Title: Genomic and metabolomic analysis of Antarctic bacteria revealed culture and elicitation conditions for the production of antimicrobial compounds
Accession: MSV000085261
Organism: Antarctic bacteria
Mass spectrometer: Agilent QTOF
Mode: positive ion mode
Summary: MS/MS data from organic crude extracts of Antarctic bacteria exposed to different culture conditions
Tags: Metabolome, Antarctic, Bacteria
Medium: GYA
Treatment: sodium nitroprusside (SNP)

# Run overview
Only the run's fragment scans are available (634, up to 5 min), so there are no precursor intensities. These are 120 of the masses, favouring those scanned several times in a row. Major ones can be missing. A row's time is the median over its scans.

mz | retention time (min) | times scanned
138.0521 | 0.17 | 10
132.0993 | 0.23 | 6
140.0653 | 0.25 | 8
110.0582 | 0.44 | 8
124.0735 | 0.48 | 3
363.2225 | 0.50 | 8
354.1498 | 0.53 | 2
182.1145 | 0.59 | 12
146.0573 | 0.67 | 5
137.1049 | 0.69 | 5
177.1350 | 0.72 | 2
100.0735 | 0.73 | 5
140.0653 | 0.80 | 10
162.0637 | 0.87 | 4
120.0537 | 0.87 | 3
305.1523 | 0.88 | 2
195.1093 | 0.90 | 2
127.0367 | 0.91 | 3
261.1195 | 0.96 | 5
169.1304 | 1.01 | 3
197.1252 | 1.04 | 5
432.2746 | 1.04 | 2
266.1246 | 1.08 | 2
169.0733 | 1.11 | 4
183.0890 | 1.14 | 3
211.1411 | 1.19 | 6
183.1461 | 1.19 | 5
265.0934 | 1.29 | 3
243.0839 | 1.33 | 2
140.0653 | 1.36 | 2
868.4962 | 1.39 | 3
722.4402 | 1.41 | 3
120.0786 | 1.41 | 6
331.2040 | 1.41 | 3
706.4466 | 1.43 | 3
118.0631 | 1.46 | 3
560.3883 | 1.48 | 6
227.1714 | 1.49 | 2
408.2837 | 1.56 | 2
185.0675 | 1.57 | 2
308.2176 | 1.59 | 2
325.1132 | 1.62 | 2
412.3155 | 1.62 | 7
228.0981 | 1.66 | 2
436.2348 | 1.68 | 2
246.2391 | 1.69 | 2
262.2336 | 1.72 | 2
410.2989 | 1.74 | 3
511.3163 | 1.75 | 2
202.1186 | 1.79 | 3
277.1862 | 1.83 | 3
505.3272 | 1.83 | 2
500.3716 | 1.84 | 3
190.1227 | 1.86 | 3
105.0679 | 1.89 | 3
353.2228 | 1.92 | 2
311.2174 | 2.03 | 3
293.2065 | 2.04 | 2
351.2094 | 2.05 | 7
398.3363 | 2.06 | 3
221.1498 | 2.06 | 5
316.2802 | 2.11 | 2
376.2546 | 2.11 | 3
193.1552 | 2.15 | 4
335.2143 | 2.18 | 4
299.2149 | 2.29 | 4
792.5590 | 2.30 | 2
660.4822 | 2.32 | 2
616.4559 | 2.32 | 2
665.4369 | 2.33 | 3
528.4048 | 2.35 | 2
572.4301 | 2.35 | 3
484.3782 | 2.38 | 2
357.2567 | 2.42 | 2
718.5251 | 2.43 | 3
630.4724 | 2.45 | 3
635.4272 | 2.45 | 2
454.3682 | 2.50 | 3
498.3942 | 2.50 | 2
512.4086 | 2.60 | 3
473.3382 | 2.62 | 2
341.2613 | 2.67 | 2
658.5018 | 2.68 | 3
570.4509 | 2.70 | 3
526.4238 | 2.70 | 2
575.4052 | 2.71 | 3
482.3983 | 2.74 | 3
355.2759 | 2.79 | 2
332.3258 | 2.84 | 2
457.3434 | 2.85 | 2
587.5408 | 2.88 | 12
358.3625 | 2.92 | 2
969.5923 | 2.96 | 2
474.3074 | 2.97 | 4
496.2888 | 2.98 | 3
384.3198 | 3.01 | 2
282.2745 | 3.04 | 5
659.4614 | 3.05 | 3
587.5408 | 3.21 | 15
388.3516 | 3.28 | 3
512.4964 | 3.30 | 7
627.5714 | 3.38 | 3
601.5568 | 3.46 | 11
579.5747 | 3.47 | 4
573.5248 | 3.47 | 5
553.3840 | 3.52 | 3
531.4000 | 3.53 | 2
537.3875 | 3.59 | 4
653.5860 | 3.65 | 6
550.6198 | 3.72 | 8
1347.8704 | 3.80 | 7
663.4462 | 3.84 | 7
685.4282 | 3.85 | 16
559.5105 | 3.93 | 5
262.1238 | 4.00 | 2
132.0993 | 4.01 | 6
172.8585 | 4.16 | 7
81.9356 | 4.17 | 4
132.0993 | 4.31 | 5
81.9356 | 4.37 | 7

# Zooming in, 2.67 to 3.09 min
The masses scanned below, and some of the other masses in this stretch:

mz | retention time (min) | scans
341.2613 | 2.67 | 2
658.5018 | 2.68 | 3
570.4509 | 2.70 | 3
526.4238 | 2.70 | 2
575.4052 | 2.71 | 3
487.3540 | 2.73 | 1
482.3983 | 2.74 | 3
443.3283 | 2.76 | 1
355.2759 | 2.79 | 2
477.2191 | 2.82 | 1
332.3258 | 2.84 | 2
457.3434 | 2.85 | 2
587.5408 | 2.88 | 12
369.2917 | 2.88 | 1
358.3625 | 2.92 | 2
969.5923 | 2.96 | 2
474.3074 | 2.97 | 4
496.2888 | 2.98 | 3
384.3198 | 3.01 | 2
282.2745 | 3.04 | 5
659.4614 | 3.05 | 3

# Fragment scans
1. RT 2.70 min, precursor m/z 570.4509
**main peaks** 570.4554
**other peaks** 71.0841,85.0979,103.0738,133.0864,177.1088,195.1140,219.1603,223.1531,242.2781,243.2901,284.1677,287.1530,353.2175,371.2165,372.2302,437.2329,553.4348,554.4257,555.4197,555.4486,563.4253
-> Tentative composition C29H64NO9+. This scan alone may not settle the call. (p = 0.71).
Fragment ions: 570.4554 = C29H64NO9+ (precursor) | 554.4257 = C28H60NO9+ (CH4 lost) | 553.4348 = C29H61O9+ (NH3 lost) | 284.1677 = C11H26NO7+ | 223.1531 = C10H23O5+ | 219.1603 = C11H23O4+ | 133.0864 = C6H13O3+ | 103.0738 = C5H11O2+ | 71.0841 = C5H11+

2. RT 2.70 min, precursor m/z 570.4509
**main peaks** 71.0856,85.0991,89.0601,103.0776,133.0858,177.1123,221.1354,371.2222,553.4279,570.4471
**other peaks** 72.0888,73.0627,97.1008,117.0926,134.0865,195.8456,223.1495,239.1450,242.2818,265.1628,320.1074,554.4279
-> Ion C29H64NO9+, likely [M+NH4]+ of C29H60O9; structure open. This scan alone may not settle the call. (p = 0.70).
Ranked candidates for C29H60O9 [M+NH4]+: CCCCCCCCCCCCCOCCOCCOCCOCCOCCOCCOCCOCCO 0.14 | something else 0.86
Fragment ions: 554.4279 = C28H60NO9+ (CH4 lost) | 553.4279 = C29H61O9+ (NH3 lost) | 265.1628 = C12H25O6+ | 242.2818 = C16H36N+ | 223.1495 = C17H19+ | 221.1354 = C10H21O5+ | 177.1123 = C8H17O4+ | 133.0858 = C6H13O3+ | 97.1008 = C7H13+ | 89.0601 = C4H9O2+ | 71.0856 = C5H11+

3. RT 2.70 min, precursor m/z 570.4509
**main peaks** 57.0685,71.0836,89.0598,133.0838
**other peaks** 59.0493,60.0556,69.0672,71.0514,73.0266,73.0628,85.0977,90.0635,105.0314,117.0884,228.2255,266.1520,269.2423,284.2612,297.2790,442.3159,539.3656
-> Ion C29H64NO9+, likely [M+NH4]+ of C29H60O9; structure open. (p = 0.72).
Ranked candidates for C29H60O9 [M+NH4]+: CCCCCCCCCCCCCOCCOCCOCCOCCOCCOCCOCCOCCO 0.20 | something else 0.80
Fragment ions: 297.2790 = C19H37O2+ | 89.0598 = C4H9O2+ | 73.0266 = C3H5O2+ | 59.0493 = C3H7O+ | 57.0685 = C4H9+

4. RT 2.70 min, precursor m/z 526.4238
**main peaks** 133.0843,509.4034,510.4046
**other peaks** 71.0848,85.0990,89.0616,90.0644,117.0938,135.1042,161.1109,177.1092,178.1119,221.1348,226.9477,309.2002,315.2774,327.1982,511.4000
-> Tentatively CCCCCCCCCCCCCOCCOCCOCCOCCOCCOCCOCCO or a related isomer (C27H56O8, [M+NH4]+). (p = 0.56). Likely class: Organooxygen compounds. This scan alone may not settle the call.
Fragment ions: 509.4034 = C27H57O8+ (NH3 lost) | 327.1982 = C14H31O8+ | 71.0848 = C5H11+

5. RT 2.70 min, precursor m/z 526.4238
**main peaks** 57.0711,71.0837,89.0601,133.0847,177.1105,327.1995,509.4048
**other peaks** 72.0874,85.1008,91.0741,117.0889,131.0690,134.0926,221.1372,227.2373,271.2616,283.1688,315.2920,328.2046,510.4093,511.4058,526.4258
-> Ion C27H60NO8+, likely [M+NH4]+ of C27H56O8; structure open. (p = 0.93). Likely class: Organooxygen compounds.
Ranked candidates for C27H56O8 [M+NH4]+: CCCCCCCCCCCCCOCCOCCOCCOCCOCCOCCOCCO 0.19 | CCCCCCCCCCCC(C)OCCOCCOCCOCCOCCOCCOCCO (in silico) 0.10 | something else 0.71
Fragment ions: 526.4258 = C27H60NO8+ (precursor) | 509.4048 = C27H57O8+ (NH3 lost) | 327.1995 = C14H31O8+ | 271.2616 = C17H35O2+ | 227.2373 = C15H31O+ | 131.0690 = C6H11O3+ | 91.0741 = C4H11O2+ | 85.1008 = C6H13+ | 71.0837 = C5H11+ | 57.0711 = C4H9+

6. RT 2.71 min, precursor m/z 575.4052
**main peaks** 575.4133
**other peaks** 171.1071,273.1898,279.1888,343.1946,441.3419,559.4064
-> Appears at about the same time as scan 2, and the two masses fit one molecule, C29H60O9, as [M+NH4]+ there and [M+Na]+ here. So this ion is probably C29H60NaO9+.

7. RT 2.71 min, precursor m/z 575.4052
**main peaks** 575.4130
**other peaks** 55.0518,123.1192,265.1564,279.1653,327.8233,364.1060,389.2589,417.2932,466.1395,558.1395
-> Elutes with scan 2, and together they fit one molecule, C29H60O9, as [M+NH4]+ there and [M+Na]+ here. So this ion is probably C29H60NaO9+.

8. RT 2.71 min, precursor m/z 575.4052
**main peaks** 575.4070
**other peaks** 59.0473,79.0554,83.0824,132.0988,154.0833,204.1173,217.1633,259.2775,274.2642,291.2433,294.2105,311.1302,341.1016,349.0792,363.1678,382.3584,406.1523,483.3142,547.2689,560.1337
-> Elutes with scan 2, and the two masses fit one molecule, C29H60O9, as [M+NH4]+ there and [M+Na]+ here. The ion is then C29H60NaO9+.

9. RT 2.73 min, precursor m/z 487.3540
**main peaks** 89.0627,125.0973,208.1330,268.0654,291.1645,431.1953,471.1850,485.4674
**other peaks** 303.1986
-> Tentative composition C25H52NaO7+. This ion alone may not settle the call.

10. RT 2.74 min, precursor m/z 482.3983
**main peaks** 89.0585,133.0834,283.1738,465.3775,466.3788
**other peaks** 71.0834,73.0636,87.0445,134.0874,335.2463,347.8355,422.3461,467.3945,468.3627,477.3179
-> Ion C25H56NO7+, likely [M+NH4]+ of C25H52O7; structure open. This scan alone may not settle the call. (p = 0.77).
Ranked candidates for C25H52O7 [M+NH4]+: CCCCCCCCCCCCCOCCOCCOCCOCCOCCOCCO 0.24 | CC(C)CCCCCCCCCCOCCOCCOCCOCCOCCOCCO 0.11 | something else 0.65
Fragment ions: 465.3775 = C25H53O7+ (NH3 lost) | 422.3461 = C22H48NO6+ (C3H8O lost) | 283.1738 = C12H27O7+ | 87.0445 = C4H7O2+ | 73.0636 = C4H9O+

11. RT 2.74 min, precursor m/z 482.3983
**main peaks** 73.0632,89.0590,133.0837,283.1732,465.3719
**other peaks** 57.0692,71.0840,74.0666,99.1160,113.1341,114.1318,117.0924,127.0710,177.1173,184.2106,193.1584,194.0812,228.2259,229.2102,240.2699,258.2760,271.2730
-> Tentative composition C25H56NO7+. This scan alone may not settle the call.

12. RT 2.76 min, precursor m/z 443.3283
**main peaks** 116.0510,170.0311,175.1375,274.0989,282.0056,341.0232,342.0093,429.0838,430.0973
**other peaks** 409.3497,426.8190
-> Reads as siloxane background ion. This scan alone may not settle the call. (p = 0.93)

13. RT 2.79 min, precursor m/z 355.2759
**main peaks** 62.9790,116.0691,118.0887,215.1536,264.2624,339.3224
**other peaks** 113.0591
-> Reads as siloxane background ion. This scan alone may not settle the call. (p = 0.93)

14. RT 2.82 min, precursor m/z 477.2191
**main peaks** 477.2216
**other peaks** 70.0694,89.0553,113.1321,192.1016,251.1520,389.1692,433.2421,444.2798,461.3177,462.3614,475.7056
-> The ion is C27H34NaO6+. This scan alone may not settle the call.

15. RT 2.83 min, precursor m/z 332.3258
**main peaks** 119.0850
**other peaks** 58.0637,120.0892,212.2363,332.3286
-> Likely dodecyl-[(4-ethylphenyl)methyl]-dimethylazanium, CCCCCCCCCCCC[N+](C)(C)Cc1ccc(CC)cc1 or a close isomer (C23H42N, [M]+). (p = 0.72). Likely class: Benzene and substituted derivatives.
Fragment ions: 332.3286 = C23H42N+ (precursor) | 212.2363 = C14H30N+ | 119.0850 = C9H11+ | 58.0637 = C3H8N+

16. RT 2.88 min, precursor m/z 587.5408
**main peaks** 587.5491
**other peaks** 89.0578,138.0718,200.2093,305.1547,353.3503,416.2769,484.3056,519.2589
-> The ion is C36H72N2NaO2+. This ion alone may not settle the call.

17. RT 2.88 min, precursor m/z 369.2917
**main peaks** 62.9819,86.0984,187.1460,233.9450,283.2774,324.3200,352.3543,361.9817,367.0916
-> Reads as siloxane background ion. This scan alone may not settle the call. (p = 0.93)

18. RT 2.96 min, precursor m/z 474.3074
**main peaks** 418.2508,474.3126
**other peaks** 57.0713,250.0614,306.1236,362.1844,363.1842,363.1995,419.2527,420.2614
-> Tentative composition C28H45NO3P+. (p = 0.53).
Ranked candidates for C28H44NO3P [M+H]+: CC(C)(C)c1ccc(OP(N)(=O)Oc2ccc(C(C)(C)C)cc2C(C)(C)C)c(C(C)(C)C)c1 (in silico) 0.13 | something else 0.87
Fragment ions: 474.3126 = C28H45NO3P+ (precursor) | 420.2614 = C24H39NO3P+ (C4H6 lost) | 418.2508 = C24H37NO3P+ (C4H8 lost) | 362.1844 = C20H29NO3P+ | 306.1236 = C16H21NO3P+ | 250.0614 = C12H13NO3P+ | 57.0713 = C4H9+

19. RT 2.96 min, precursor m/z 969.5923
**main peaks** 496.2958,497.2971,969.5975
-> Tentative composition C56H88N2NaO6P2+. This ion alone may not settle the call. (p = 0.75)

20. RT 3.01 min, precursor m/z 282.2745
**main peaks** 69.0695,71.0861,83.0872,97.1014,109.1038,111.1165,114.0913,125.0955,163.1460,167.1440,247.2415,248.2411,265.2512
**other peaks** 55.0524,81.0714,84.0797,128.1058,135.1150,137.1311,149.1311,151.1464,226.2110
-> Tentatively the lipid FA 18:1 amide (C18H35NO, [M+H]+). (p = 0.66).
Fragment ions: 265.2512 = C18H33O+ (NH3 lost) | 247.2415 = C18H31+ (H2O + NH3 lost) | 167.1440 = C11H19O+ | 151.1464 = C11H19+ | 149.1311 = C11H17+ | 137.1311 = C10H17+ | 135.1150 = C10H15+ | 128.1058 = C7H14NO+ | 125.0955 = C8H13O+ | 114.0913 = C6H12NO+ | 111.1165 = C8H15+ | 97.1014 = C7H13+ | 84.0797 = C5H10N+ | 71.0861 = C5H11+ | 69.0695 = C5H9+

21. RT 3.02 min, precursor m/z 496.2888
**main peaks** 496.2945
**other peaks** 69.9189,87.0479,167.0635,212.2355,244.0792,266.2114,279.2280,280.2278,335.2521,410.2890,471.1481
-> Tentative composition C28H44NNaO3P+. This ion alone may not settle the call.

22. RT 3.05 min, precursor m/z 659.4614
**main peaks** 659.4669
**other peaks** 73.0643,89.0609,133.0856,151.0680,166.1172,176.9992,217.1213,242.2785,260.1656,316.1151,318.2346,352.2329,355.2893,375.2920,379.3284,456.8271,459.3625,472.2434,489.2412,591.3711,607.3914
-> Low-mass fragments fit 89.0609 C4H9O2+. Possible markers: 89.0609 (polyethylene glycol unit).

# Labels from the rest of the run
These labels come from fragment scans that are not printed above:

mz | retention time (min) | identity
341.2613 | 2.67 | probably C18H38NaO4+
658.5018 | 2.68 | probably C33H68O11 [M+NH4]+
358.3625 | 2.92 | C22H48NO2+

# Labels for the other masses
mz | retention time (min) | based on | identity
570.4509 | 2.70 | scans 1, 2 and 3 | probably C29H60O9 [M+NH4]+
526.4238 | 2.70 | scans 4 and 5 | tentatively CCCCCCCCCCCCCOCCOCCOCCOCCOCCOCCOCCO or an isomer, C27H56O8 [M+NH4]+, usually a lab contaminant
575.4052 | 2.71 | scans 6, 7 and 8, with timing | probably [M+Na]+ of the molecule that gives 570.4509 (C29H60O9)
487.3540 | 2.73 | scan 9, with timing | probably [M+Na]+ of the molecule that gives 482.3983 (C25H52O7)
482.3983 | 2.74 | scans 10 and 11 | probably C25H52O7 [M+NH4]+
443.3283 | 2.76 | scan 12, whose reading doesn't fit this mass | unknown
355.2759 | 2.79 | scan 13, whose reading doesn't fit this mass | unknown
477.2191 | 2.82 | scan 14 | probably C27H34NaO6+
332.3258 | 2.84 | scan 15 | likely dodecyl-[(4-ethylphenyl)methyl]-dimethylazanium or an isomer, C23H42N [M]+, usually a lab contaminant
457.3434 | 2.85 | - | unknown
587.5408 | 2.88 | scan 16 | probably C36H72N2NaO2+
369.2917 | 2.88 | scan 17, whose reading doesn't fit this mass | unknown
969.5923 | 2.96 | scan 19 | tentatively C56H88N2NaO6P2+
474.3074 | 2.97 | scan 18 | tentatively C28H45NO3P+
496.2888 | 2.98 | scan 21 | tentatively C28H44NNaO3P+
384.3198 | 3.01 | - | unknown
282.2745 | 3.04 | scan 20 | tentatively FA 18:1 amide, C18H35NO [M+H]+, usually a lab contaminant
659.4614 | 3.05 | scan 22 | unknown

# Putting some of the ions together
- At 2.70 min, 2 masses probably come from one molecule, C29H60O9: 570.4509 [M+NH4]+ and 575.4052 [M+Na]+.
- At 2.74 min, 2 masses probably come from one molecule, C25H52O7: 482.3983 [M+NH4]+ and 487.3540 [M+Na]+.